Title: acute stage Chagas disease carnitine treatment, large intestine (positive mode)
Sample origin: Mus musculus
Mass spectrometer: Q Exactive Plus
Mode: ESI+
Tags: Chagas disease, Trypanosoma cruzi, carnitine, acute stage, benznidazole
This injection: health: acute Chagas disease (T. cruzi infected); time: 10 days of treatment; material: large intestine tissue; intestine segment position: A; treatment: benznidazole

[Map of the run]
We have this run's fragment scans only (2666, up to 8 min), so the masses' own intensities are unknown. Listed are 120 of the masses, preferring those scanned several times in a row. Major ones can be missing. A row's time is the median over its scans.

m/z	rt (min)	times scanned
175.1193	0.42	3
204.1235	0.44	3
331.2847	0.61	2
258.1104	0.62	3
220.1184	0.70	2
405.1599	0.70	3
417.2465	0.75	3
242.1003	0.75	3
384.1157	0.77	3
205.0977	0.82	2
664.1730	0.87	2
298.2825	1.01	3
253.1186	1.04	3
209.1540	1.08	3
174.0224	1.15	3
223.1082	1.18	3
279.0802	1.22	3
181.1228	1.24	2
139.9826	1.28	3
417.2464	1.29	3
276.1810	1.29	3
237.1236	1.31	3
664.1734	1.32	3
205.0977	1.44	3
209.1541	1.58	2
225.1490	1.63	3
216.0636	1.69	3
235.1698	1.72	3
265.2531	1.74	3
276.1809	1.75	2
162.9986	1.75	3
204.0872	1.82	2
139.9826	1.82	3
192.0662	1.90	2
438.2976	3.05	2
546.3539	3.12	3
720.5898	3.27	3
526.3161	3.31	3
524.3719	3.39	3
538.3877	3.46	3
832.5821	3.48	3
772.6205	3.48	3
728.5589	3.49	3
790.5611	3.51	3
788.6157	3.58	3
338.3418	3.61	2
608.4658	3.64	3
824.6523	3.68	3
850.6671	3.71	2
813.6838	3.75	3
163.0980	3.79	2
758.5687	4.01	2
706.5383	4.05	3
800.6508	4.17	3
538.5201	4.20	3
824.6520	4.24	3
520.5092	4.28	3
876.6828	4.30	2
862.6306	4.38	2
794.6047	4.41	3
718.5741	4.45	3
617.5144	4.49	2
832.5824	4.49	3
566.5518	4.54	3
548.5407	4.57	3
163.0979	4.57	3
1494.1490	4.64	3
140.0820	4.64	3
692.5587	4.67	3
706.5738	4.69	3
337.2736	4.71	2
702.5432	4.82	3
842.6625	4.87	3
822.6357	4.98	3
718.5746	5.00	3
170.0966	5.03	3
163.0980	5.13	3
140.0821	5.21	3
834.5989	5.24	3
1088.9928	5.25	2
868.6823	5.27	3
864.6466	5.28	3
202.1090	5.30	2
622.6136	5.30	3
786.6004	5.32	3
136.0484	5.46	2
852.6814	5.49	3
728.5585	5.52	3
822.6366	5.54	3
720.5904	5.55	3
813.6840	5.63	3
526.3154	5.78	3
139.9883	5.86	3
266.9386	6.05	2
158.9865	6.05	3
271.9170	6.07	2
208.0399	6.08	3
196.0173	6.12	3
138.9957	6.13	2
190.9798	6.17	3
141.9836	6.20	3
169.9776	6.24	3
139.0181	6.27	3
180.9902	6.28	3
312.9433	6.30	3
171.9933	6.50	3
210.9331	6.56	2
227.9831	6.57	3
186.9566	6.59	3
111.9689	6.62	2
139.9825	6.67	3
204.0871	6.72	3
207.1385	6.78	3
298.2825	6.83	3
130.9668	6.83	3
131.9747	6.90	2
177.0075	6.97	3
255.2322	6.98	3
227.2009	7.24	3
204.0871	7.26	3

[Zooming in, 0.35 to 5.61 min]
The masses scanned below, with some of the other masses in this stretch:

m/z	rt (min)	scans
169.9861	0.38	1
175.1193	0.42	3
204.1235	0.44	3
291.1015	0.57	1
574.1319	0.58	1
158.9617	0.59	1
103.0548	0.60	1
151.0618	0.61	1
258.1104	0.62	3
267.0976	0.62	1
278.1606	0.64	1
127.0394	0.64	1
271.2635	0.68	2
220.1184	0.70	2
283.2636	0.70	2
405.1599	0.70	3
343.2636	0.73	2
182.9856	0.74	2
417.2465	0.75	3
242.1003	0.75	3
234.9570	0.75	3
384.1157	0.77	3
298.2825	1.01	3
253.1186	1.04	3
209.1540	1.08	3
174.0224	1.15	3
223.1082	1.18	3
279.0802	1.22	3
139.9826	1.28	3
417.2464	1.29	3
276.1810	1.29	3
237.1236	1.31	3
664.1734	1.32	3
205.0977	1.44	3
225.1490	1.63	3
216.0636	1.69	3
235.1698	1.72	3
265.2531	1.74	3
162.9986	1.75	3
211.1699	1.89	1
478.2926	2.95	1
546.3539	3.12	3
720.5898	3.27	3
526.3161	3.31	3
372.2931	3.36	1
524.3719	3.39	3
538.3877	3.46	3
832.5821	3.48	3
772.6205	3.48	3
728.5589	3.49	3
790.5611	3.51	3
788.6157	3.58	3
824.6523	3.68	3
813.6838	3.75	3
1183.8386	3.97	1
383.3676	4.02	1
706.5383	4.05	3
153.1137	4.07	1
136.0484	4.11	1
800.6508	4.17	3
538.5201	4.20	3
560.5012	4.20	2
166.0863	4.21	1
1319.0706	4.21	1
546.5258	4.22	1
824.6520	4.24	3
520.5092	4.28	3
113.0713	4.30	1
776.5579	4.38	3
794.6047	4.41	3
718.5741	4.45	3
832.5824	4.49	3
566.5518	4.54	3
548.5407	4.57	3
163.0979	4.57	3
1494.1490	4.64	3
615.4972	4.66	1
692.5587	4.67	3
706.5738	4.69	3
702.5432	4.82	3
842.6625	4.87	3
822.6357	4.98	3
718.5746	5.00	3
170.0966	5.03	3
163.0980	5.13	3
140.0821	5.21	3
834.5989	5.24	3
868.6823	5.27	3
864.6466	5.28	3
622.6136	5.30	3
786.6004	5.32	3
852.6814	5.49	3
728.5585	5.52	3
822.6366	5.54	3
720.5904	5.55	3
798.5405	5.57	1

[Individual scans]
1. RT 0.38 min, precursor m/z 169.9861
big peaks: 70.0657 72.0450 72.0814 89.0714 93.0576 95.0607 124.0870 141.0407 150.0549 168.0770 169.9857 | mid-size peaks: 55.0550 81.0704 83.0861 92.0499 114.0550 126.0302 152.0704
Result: No formula scored well. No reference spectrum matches.

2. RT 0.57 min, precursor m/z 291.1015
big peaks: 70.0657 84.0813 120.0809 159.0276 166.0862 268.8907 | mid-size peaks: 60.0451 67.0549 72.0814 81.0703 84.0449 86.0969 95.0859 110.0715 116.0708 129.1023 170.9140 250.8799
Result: Low-mass fragments fit 120.0809 C8H10N+, 116.0708 C5H10NO2+, 110.0715 C5H8N3+, 95.0859 C7H11+, 86.0969 C5H12N+, 84.0813 C5H10N+, 84.0449 C4H6NO+, 81.0703 C6H9+, 72.0814 C4H10N+, 70.0657 C4H8N+, 67.0549 C5H7+, 60.0451 C2H6NO+. Often a marker: 120.0809 (phenylalanine immonium), 86.0969 (leucine or isoleucine immonium), 84.0813 (lysine or pipecolate immonium); isomers are possible. Tentative formulas, best first: C11H19N2O5S+ 0.12. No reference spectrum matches.

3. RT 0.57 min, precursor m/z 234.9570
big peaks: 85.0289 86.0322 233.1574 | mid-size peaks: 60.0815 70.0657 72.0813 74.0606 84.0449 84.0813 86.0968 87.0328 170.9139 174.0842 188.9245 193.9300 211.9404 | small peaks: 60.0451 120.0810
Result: Reads as inorganic or metal-containing ion. A better scan would help confirm this. Estimated probability 0.78.

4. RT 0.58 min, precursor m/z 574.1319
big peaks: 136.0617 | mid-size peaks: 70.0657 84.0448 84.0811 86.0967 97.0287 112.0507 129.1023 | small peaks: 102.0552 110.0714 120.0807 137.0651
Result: Ion C19H25N7O12P+, likely [M+H]+ of C19H24N7O12P; structure open. Estimated probability 0.94.
Assigned peaks:
- 129.1023 = C6H13N2O+
- 120.0807 = C8H10N+
- 112.0507 = C4H6N3O+
- 97.0287 = C5H5O2+
- 86.0967 = C5H12N+
- 84.0811 = C5H10N+
- 84.0448 = C4H6NO+
- 70.0657 = C4H8N+
Possible structures for C19H24N7O12P [M+H]+ (probability):
- Nc1ncnc2c1ncn2C1OC(CO)C(OP(=O)(O)OCC2OC(n3ccc(=O)[nH]c3=O)C(O)C2O)C1O 25%
- Uridylyladenosine, Nc1ncnc2c1ncn2C1OC(COP(=O)(O)OC2C(CO)OC(n3ccc(=O)[nH]c3=O)C2O)C(O)C1O 17%
- something else 58%

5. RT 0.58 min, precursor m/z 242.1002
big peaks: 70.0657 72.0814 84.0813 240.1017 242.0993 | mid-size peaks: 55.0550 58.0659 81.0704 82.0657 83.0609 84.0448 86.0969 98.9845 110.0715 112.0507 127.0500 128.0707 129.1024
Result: Best ion formula, uncertain: C9H17NNaO5+. Estimated probability 0.71.
Assigned peaks:
- 242.0993 = C9H17NNaO5+ precursor
- 128.0707 = C6H10NO2+ loss of C3H7NaO3
- 86.0969 = C5H12N+ loss of C4H5NaO5
- 84.0813 = C5H10N+ loss of C4H7NaO5
- 84.0448 = C4H6NO+ loss of C5H11NaO4
- 82.0657 = C5H8N+ loss of C4H9NaO5
- 81.0704 = C6H9+ loss of C3H8NNaO5
- 72.0814 = C4H10N+ loss of C5H7NaO5
- 70.0657 = C4H8N+ loss of C5H9NaO5
- 58.0659 = C3H8N+ loss of C6H9NaO5
- 55.0550 = C4H7+ loss of C5H10NNaO5
Possible structures for C9H17NO5 [M+Na]+ (probability):
- pantothenic acid, CC(C)(CO)C(O)C(=O)NCCC(=O)O 12%
- something else 88%

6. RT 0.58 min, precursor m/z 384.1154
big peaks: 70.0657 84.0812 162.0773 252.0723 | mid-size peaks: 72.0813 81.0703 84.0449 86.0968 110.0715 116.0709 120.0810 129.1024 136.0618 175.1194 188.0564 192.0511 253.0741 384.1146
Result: [M+H]+ of C14H17N5O8, probably S-N6-succinyladenosine, O=C(O)CC(Nc1ncnc2c1ncn2C1OC(CO)C(O)C1O)C(=O)O. Estimated probability 0.85.
Assigned peaks:
- 384.1146 = C14H18N5O8+ precursor
- 129.1024 = C6H13N2O+
- 120.0810 = C8H10N+
- 116.0709 = C5H10NO2+
- 110.0715 = C5H8N3+
- 86.0968 = C5H12N+
- 84.0812 = C5H10N+
- 84.0449 = C4H6NO+
- 81.0703 = C6H9+
- 72.0813 = C4H10N+
- 70.0657 = C4H8N+
Possible structures for C14H17N5O8 [M+H]+ (probability):
- S-N6-succinyladenosine, O=C(O)CC(Nc1ncnc2c1ncn2C1OC(CO)C(O)C1O)C(=O)O 85%
- something else 15%

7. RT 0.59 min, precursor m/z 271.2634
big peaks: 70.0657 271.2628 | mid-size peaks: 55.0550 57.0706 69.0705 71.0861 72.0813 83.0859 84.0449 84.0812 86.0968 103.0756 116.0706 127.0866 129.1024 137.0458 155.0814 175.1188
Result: Low-mass fragments fit 103.0756 C5H11O2+, 83.0859 C6H11+, 71.0861 C5H11+, 70.0657 C4H8N+, 69.0705 C5H9+, 57.0706 C4H9+, 55.0550 C4H7+. Often a marker: 70.0657 (proline immonium); isomers are possible. No formula scored well. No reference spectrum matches.

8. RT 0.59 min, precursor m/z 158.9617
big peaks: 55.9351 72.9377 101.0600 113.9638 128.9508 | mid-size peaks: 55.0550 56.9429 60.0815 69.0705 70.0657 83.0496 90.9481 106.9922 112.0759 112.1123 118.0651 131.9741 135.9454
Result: Reads as salt cluster ion. Estimated probability 0.80.

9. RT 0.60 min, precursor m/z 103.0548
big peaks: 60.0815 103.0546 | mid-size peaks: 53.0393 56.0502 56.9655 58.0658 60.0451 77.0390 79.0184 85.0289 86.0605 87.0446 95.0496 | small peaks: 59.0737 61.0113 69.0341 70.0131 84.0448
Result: Best ion formula, uncertain: C8H7+. Possibly formed in the source. Some main peaks are unassigned, so the spectrum may be mixed.

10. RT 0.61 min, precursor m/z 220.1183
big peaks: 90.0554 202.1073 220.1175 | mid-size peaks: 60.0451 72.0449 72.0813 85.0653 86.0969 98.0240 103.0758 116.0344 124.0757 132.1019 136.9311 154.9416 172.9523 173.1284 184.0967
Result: [M+H]+ of C9H17NO5. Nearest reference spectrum pantothenic acid, CC(C)(CO)C(O)C(=O)NCCC(=O)O; the fit is partial, so an isomer is as likely. Compound class: Organic oxygen compounds / Organooxygen compounds.
Assigned peaks:
- 220.1175 = C9H18NO5+ precursor
- 202.1073 = C9H16NO4+ loss of H2O
- 184.0967 = C9H14NO3+ loss of 2 H2O
- 124.0757 = C7H10NO+
- 116.0344 = C4H6NO3+ loss of C5H12O2
- 103.0758 = C5H11O2+ loss of C4H7NO3
- 98.0240 = C4H4NO2+
- 90.0554 = C3H8NO2+ loss of C6H10O3
- 86.0969 = C5H12N+ loss of C4H6O5
- 85.0653 = C5H9O+ loss of C4H9NO4
- 72.0449 = C3H6NO+ loss of C6H12O4

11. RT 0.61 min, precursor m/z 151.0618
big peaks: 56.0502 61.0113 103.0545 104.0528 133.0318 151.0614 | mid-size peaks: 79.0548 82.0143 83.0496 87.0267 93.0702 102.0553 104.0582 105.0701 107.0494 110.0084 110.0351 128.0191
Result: Composition C6H7N4O+; not identified further.

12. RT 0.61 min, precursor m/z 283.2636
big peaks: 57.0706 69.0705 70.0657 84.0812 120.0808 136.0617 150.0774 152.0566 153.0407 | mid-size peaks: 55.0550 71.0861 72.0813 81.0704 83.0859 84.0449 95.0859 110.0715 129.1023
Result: Low-mass fragments fit 95.0859 C7H11+, 83.0859 C6H11+, 81.0704 C6H9+, 72.0813 C4H10N+, 71.0861 C5H11+, 70.0657 C4H8N+, 69.0705 C5H9+, 57.0706 C4H9+, 55.0550 C4H7+. Often a marker: 70.0657 (proline immonium); isomers are possible. No formula scored well. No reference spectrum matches.

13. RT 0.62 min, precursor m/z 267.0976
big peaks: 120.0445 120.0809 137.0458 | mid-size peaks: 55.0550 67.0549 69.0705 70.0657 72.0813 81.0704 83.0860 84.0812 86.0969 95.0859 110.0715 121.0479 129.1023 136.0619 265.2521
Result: [M+H]+ of C12H14N2O5, probably Aminobenzoyl-glutamate, Nc1ccc(C(=O)NC(CCC(=O)O)C(=O)O)cc1. Estimated probability 0.73. Likely class: Carboxylic acids and derivatives.
Assigned peaks:
- 137.0458 = C4H9O5+ loss of C8H6N2
- 120.0809 = C8H10N+ loss of C4H5NO5
- 120.0445 = C7H6NO+ from *C(=O)c1ccc(N)cc1
- 95.0859 = C7H11+ loss of C5H4N2O5
- 84.0812 = C5H10N+ loss of C7H5NO5
- 83.0860 = C6H11+ loss of C6H4N2O5
- 81.0704 = C6H9+ loss of C6H6N2O5
- 72.0813 = C4H10N+ loss of C8H5NO5
- 70.0657 = C4H8N+ loss of C8H7NO5
- 69.0705 = C5H9+ loss of C7H6N2O5
- 67.0549 = C5H7+
- 55.0550 = C4H7+
Possible structures for C12H14N2O5 [M+H]+ (probability):
- Aminobenzoyl-glutamate, Nc1ccc(C(=O)NC(CCC(=O)O)C(=O)O)cc1 73%
- something else 27%

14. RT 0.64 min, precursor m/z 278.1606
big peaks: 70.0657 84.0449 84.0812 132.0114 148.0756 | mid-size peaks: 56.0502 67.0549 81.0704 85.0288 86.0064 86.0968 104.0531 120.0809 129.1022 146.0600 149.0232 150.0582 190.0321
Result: Tentative formulas, best first: C12H24NO6+ 0.85. The first would be C12H23NO6 as [M+H]+. If C12H24NO6+: peaks explained: 149.0232 C8H5O3+, 148.0756 C9H10NO+, 146.0600 C9H8NO+, 120.0809 C8H10N+, 86.0968 C5H12N+, 85.0288 C4H5O2+, 84.0812 C5H10N+, 84.0449 C4H6NO+, 81.0704 C6H9+, 70.0657 C4H8N+, 67.0549 C5H7+, 56.0502 C3H6N+. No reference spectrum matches.

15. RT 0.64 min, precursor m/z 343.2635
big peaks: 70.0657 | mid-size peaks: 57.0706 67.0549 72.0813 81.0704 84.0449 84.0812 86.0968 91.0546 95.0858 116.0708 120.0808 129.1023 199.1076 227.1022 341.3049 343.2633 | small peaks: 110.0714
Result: Low-mass fragments fit 120.0808 C8H10N+, 116.0708 C5H10NO2+, 95.0858 C7H11+, 91.0546 C7H7+, 86.0968 C5H12N+, 84.0812 C5H10N+, 84.0449 C4H6NO+, 81.0704 C6H9+, 72.0813 C4H10N+, 70.0657 C4H8N+, 67.0549 C5H7+, 57.0706 C4H9+. Often a marker: 84.0812 (lysine or pipecolate immonium), 70.0657 (proline immonium); isomers are possible. No formula scored well. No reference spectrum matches.

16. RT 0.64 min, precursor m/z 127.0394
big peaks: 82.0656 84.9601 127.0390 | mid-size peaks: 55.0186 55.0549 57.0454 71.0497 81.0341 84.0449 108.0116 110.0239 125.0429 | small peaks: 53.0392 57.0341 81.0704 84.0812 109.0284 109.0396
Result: Best ion formula, uncertain: C6H7O3+. A better scan would help confirm this.

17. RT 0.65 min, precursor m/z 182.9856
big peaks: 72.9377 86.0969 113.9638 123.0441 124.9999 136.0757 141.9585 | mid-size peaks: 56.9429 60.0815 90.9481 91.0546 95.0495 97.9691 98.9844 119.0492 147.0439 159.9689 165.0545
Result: Probably not a sample metabolite as such: iron adduct ion, FeC5H7N2O2+. Estimated probability 0.93.

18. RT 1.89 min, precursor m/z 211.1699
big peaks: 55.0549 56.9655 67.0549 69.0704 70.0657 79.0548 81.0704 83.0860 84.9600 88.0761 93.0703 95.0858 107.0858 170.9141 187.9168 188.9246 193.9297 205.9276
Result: Low-mass fragments fit 107.0858 C8H11+, 95.0858 C7H11+, 93.0703 C7H9+, 83.0860 C6H11+, 81.0704 C6H9+, 79.0548 C6H7+, 69.0704 C5H9+, 67.0549 C5H7+, 55.0549 C4H7+. No formula scored well. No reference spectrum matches.

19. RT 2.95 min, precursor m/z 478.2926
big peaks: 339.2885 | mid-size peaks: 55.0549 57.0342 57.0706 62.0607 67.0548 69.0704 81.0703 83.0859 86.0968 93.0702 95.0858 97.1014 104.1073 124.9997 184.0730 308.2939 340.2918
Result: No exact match. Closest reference: LPE 18:1 ([M+H]+ 480.3085), shifted by -2.0157 (-H2). Ion C23H45NO7P+, neutral C23H44NO7P. Reads as two fewer hydrogens (one more ring or double bond). Treat the relationship as a lead only.
Assigned peaks:
- 339.2885 = C21H39O3+ loss of C2H6NO4P
- 97.1014 = C7H13+
- 95.0858 = C7H11+
- 93.0702 = C7H9+
- 83.0859 = C6H11+
- 81.0703 = C6H9+
- 69.0704 = C5H9+
- 67.0548 = C5H7+
- 62.0607 = C2H8NO+
- 57.0706 = C4H9+
- 57.0342 = C3H5O+
- 55.0549 = C4H7+

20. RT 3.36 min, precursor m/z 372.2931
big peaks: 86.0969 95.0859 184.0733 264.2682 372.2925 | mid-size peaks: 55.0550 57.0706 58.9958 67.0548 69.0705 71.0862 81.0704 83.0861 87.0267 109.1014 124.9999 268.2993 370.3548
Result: Low-mass fragments fit 109.1014 C8H13+, 95.0859 C7H11+, 86.0969 C5H12N+, 83.0861 C6H11+, 81.0704 C6H9+, 71.0862 C5H11+, 69.0705 C5H9+, 67.0548 C5H7+, 57.0706 C4H9+, 55.0550 C4H7+. No formula scored well. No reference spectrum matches.

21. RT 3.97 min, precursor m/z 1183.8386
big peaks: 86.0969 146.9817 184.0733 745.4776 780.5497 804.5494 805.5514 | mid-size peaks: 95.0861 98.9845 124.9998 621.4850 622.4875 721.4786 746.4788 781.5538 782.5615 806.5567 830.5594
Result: Low-mass fragments fit 95.0861 C7H11+, 86.0969 C5H12N+. No formula scored well. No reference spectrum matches.

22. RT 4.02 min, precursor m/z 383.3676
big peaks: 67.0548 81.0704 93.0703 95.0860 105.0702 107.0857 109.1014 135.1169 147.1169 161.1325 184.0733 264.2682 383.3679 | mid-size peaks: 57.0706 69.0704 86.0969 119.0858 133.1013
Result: Low-mass fragments fit 161.1325 C12H17+, 147.1169 C11H15+, 135.1169 C10H15+, 133.1013 C10H13+, 119.0858 C9H11+, 109.1014 C8H13+, 107.0857 C8H11+, 105.0702 C8H9+, 95.0860 C7H11+, 93.0703 C7H9+, 86.0969 C5H12N+, 81.0704 C6H9+, 69.0704 C5H9+, 67.0548 C5H7+, 57.0706 C4H9+. No formula scored well. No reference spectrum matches.

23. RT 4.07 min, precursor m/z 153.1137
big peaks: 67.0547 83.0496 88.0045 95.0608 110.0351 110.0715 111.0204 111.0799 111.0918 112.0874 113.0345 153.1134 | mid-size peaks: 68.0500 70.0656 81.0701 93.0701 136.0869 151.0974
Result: Composition C7H13N4+; not identified further. Estimated probability 0.98.
Assigned peaks:
- 153.1134 = C7H13N4+ precursor
- 136.0869 = C7H10N3+ loss of NH3
- 112.0874 = C5H10N3+ loss of C2H3N
- 111.0918 = C6H11N2+ loss of CH2N2
- 110.0715 = C5H8N3+ loss of C2H5N
- 95.0608 = C5H7N2+ loss of C2H6N2
- 70.0656 = C4H8N+ loss of C3H5N3
- 68.0500 = C4H6N+ loss of C3H7N3
- 67.0547 = C5H7+ loss of C2H6N4

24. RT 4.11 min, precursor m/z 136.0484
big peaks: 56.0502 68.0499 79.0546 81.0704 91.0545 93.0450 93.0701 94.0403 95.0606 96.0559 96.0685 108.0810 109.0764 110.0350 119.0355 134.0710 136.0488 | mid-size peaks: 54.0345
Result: Composition C4H7N3NaO+; not identified further. This ion alone may not settle the call.

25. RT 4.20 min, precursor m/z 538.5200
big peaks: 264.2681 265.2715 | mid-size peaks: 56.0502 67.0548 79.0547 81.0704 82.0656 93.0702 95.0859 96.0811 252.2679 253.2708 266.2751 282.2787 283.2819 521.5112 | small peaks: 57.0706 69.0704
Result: Level 3: Cer 18:1;O2/16:0 | C34H67NO3 | [M+H]+.
Assigned peaks:
- 282.2787 = C18H36NO+
- 264.2681 = C18H34N+
- 252.2679 = C17H34N+
- 96.0811 = C6H10N+
- 95.0859 = C7H11+
- 93.0702 = C7H9+
- 82.0656 = C5H8N+
- 81.0704 = C6H9+
- 79.0547 = C6H7+
- 69.0704 = C5H9+
- 67.0548 = C5H7+
- 57.0706 = C4H9+
- 56.0502 = C3H6N+

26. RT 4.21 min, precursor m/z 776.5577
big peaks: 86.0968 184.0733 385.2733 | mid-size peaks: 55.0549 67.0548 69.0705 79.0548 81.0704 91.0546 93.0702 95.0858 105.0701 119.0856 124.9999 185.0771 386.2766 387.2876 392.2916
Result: Best ion formula, uncertain: C45H79NO7P+. Estimated probability 0.85. Likely class: Glycerophospholipids.
Assigned peaks:
- 392.2916 = C20H43NO4P+
- 184.0733 = C5H15NO4P+
- 124.9999 = C2H6O4P+
- 119.0856 = C9H11+
- 105.0701 = C8H9+
- 95.0858 = C7H11+
- 93.0702 = C7H9+
- 91.0546 = C7H7+
- 86.0968 = C5H12N+
- 81.0704 = C6H9+
- 79.0548 = C6H7+
- 69.0705 = C5H9+
- 67.0548 = C5H7+
- 55.0549 = C4H7+

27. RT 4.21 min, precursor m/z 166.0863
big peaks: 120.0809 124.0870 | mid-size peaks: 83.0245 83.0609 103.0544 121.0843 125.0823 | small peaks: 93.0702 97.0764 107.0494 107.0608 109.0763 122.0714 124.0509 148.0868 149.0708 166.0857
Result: [M+H]+ of C9H11NO2, probably Phenylalanine, NC(Cc1ccccc1)C(=O)O. Estimated probability 0.88. Likely class: Carboxylic acids and derivatives.
Assigned peaks:
- 166.0857 = C9H12NO2+ precursor
- 120.0809 = C8H10N+ phenylalanine immonium
- 103.0544 = C8H7+ loss of CH5NO2
Possible structures for C9H11NO2 [M+H]+ (probability):
- Phenylalanine, NC(Cc1ccccc1)C(=O)O 88%
- something else 12%

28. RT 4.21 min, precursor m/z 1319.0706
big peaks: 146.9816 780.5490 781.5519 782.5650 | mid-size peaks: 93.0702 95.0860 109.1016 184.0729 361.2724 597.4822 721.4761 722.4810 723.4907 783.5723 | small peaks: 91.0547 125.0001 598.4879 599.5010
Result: Low-mass fragments fit 109.1016 C8H13+, 95.0860 C7H11+, 93.0702 C7H9+. No formula scored well. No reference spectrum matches.

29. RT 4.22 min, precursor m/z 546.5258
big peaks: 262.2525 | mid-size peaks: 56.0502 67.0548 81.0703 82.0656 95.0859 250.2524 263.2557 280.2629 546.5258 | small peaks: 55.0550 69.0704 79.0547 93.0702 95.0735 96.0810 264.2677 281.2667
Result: A weak lead: Cer 36:2;O2, C36H69NO3, [M+H-H2O]+. Estimated probability 0.68.
Assigned peaks:
- 546.5258 = C36H68NO2+ precursor
- 280.2629 = C18H34NO+
- 262.2525 = C18H32N+
- 250.2524 = C17H32N+
- 96.0810 = C6H10N+
- 95.0859 = C7H11+
- 93.0702 = C7H9+
- 82.0656 = C5H8N+
- 81.0703 = C6H9+
- 79.0547 = C6H7+
- 67.0548 = C5H7+
- 56.0502 = C3H6N+
- 55.0550 = C4H7+

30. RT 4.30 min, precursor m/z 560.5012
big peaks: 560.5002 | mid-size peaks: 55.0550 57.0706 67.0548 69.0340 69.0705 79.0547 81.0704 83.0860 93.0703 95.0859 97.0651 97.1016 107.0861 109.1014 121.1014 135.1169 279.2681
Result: Appears at about the same time as scan 25, and the two masses fit one molecule, C34H67NO3, as [M+H]+ there and [M+Na]+ here. The ion is then C34H67NNaO3+.
Assigned peaks:
- 560.5002 = C34H67NNaO3+ precursor
- 279.2681 = C19H35O+
- 135.1169 = C10H15+
- 121.1014 = C9H13+
- 109.1014 = C8H13+
- 107.0861 = C8H11+
- 97.1016 = C7H13+
- 97.0651 = C6H9O+
- 95.0859 = C7H11+
- 93.0703 = C7H9+
- 83.0860 = C6H11+
- 81.0704 = C6H9+
- 79.0547 = C6H7+
- 69.0705 = C5H9+
- 69.0340 = C4H5O+
- 67.0548 = C5H7+
- 57.0706 = C4H9+
- 55.0550 = C4H7+

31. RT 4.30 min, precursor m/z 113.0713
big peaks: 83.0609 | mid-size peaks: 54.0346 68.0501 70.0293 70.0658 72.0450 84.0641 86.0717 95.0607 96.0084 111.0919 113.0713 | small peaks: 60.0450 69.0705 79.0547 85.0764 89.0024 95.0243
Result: Ion C5H9N2O+, likely [M+H]+ of C5H8N2O; structure open. Estimated probability 0.87.
Assigned peaks:
- 113.0713 = C5H9N2O+ precursor
- 95.0607 = C5H7N2+ loss of H2O
- 83.0609 = C4H7N2+ loss of CH2O
- 72.0450 = C3H6NO+ loss of C2H3N
- 70.0658 = C4H8N+ loss of HNCO
- 70.0293 = C3H4NO+ loss of C2H5N
- 68.0501 = C4H6N+ loss of CH3NO
- 54.0346 = C3H4N+ loss of C2H5NO

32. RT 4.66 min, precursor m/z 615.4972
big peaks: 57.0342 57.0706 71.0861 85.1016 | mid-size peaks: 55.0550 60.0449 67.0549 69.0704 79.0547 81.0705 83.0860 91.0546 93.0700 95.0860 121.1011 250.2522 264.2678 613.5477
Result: Tentative formulas, best first: C39H67O5+ 0.73. The first would be C39H66O5 as [M+H]+. If C39H67O5+: assigned product ions: 121.1011 C9H13+, 95.0860 C7H11+, 93.0700 C7H9+, 91.0546 C7H7+, 85.1016 C6H13+, 83.0860 C6H11+, 81.0705 C6H9+, 79.0547 C6H7+, 71.0861 C5H11+, 69.0704 C5H9+, 67.0549 C5H7+, 57.0706 C4H9+, 57.0342 C3H5O+, 55.0550 C4H7+. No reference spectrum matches.

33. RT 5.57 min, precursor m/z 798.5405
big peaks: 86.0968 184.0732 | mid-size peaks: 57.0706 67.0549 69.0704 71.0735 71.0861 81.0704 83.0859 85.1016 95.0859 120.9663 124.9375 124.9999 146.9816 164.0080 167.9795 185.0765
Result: Best ion formula, uncertain: C45H78NNaO7P+. Estimated probability 0.87. Likely class: Glycerophospholipids. This ion alone may not settle the call.
Assigned peaks:
- 164.0080 = C2H8NNaO4P+
- 146.9816 = C2H5NaO4P+
- 95.0859 = C7H11+
- 86.0968 = C5H12N+
- 85.1016 = C6H13+
- 83.0859 = C6H11+
- 81.0704 = C6H9+
- 71.0861 = C5H11+
- 69.0704 = C5H9+
- 67.0549 = C5H7+
- 57.0706 = C4H9+

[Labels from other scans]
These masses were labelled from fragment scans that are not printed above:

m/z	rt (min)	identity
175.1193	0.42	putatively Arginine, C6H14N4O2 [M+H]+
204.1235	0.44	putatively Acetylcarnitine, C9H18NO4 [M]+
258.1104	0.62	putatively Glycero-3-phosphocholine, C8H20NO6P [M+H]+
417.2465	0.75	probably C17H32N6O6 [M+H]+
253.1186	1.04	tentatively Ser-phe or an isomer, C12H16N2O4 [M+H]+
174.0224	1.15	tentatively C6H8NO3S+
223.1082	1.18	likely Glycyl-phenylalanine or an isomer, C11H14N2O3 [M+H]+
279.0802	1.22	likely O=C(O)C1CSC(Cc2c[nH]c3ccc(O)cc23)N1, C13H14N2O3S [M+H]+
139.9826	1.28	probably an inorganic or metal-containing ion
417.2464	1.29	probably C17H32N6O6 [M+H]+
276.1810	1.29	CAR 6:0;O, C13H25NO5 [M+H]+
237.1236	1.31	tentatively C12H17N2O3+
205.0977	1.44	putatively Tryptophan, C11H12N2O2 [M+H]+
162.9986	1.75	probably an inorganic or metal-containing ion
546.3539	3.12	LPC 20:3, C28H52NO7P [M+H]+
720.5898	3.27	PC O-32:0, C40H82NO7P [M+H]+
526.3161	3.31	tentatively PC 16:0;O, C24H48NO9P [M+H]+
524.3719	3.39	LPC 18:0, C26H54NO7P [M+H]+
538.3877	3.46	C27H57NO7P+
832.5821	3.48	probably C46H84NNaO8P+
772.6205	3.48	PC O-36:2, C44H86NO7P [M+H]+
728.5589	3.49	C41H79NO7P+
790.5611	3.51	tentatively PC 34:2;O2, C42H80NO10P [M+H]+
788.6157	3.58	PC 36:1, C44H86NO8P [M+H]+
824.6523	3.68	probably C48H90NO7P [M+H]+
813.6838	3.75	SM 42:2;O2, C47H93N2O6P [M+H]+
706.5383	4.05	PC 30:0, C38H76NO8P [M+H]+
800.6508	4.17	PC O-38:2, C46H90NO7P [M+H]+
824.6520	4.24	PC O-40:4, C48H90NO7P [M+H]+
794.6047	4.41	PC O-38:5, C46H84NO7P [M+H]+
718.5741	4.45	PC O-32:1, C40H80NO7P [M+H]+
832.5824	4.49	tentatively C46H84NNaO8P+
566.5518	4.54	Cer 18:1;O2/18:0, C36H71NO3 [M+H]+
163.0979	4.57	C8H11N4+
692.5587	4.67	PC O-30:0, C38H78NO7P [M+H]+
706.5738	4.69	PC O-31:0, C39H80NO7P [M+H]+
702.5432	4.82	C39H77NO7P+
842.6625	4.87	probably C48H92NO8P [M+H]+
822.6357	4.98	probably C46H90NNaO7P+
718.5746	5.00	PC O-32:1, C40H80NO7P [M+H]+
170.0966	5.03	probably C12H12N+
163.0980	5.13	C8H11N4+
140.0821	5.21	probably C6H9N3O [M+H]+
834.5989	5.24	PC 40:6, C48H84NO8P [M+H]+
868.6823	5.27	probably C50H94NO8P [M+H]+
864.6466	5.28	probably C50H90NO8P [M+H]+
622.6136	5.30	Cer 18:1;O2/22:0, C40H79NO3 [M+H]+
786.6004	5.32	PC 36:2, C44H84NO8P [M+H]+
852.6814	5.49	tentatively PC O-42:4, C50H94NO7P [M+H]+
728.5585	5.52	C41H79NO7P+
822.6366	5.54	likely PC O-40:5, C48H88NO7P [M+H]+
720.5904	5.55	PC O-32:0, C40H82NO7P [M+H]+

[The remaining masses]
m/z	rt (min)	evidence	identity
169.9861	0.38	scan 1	no label
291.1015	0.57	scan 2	no label
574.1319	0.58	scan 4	probably C19H24N7O12P [M+H]+
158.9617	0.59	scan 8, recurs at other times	probably a salt cluster ion (perhaps background, or a peak's tail)
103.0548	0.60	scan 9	tentatively C8H7+ (the spectrum may be mixed)
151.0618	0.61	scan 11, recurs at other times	probably C6H7N4O+ (perhaps background, or a peak's tail)
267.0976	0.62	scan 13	likely Aminobenzoyl-glutamate, C12H14N2O5 [M+H]+
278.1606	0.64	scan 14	no label
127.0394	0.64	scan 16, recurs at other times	tentatively C6H7O3+ (perhaps background, or a peak's tail)
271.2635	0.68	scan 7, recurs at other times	no label (perhaps background, or a peak's tail)
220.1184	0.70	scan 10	tentatively pantothenic acid or an isomer, C9H17NO5 [M+H]+
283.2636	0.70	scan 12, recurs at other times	no label (perhaps background, or a peak's tail)
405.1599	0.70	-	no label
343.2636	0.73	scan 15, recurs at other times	no label (perhaps background, or a peak's tail)
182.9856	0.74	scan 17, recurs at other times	probably an iron adduct ion (perhaps background, or a peak's tail)
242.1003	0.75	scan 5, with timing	probably [M+Na]+ of the molecule that gives 220.1184 (tentatively pantothenic acid or an isomer)
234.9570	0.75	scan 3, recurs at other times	probably an inorganic or metal-containing ion (perhaps background, or a peak's tail)
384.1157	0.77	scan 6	likely S-N6-succinyladenosine, C14H17N5O8 [M+H]+
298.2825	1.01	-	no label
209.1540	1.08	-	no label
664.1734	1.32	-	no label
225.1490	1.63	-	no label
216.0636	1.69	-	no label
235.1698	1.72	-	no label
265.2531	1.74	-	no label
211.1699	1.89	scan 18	no label
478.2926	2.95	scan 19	probably C23H44NO7P [M+H]+
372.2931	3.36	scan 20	no label
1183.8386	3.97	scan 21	no label
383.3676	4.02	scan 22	no label
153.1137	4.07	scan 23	C7H13N4+
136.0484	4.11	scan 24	probably C4H7N3NaO+
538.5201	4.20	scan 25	Cer 18:1;O2/16:0, C34H67NO3 [M+H]+
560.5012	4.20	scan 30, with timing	probably [M+Na]+ of the molecule that gives 538.5201 (Cer 18:1;O2/16:0)
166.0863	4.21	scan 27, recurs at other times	likely Phenylalanine, C9H11NO2 [M+H]+ (perhaps background, or a peak's tail)
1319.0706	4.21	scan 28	no label
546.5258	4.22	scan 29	tentatively Cer 36:2;O2, C36H69NO3 [M+H-H2O]+
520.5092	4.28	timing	probably [M+H-H2O]+ of the molecule that gives 538.5201 (Cer 18:1;O2/16:0)
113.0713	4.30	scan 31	probably C5H8N2O [M+H]+
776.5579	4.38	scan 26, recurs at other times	tentatively C45H79NO7P+ (perhaps background, or a peak's tail)
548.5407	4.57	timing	probably [M+H-H2O]+ of the molecule that gives 566.5518 (Cer 18:1;O2/18:0)
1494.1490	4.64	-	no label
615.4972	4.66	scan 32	no label
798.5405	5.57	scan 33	tentatively C45H78NNaO7P+

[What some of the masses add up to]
- At 0.70 min, 2 masses probably come from one molecule, tentatively pantothenic acid or an isomer (C9H17NO5): 220.1184 [M+H]+ and 242.1003 [M+Na]+.
- At 4.20 min, 3 masses probably come from one molecule, Cer 18:1;O2/16:0 (C34H67NO3): 538.5201 [M+H]+, 560.5012 [M+Na]+ and 520.5092 [M+H-H2O]+.
- At 4.54 min, 2 masses probably come from one molecule, Cer 18:1;O2/18:0 (C36H71NO3): 566.5518 [M+H]+ and 548.5407 [M+H-H2O]+.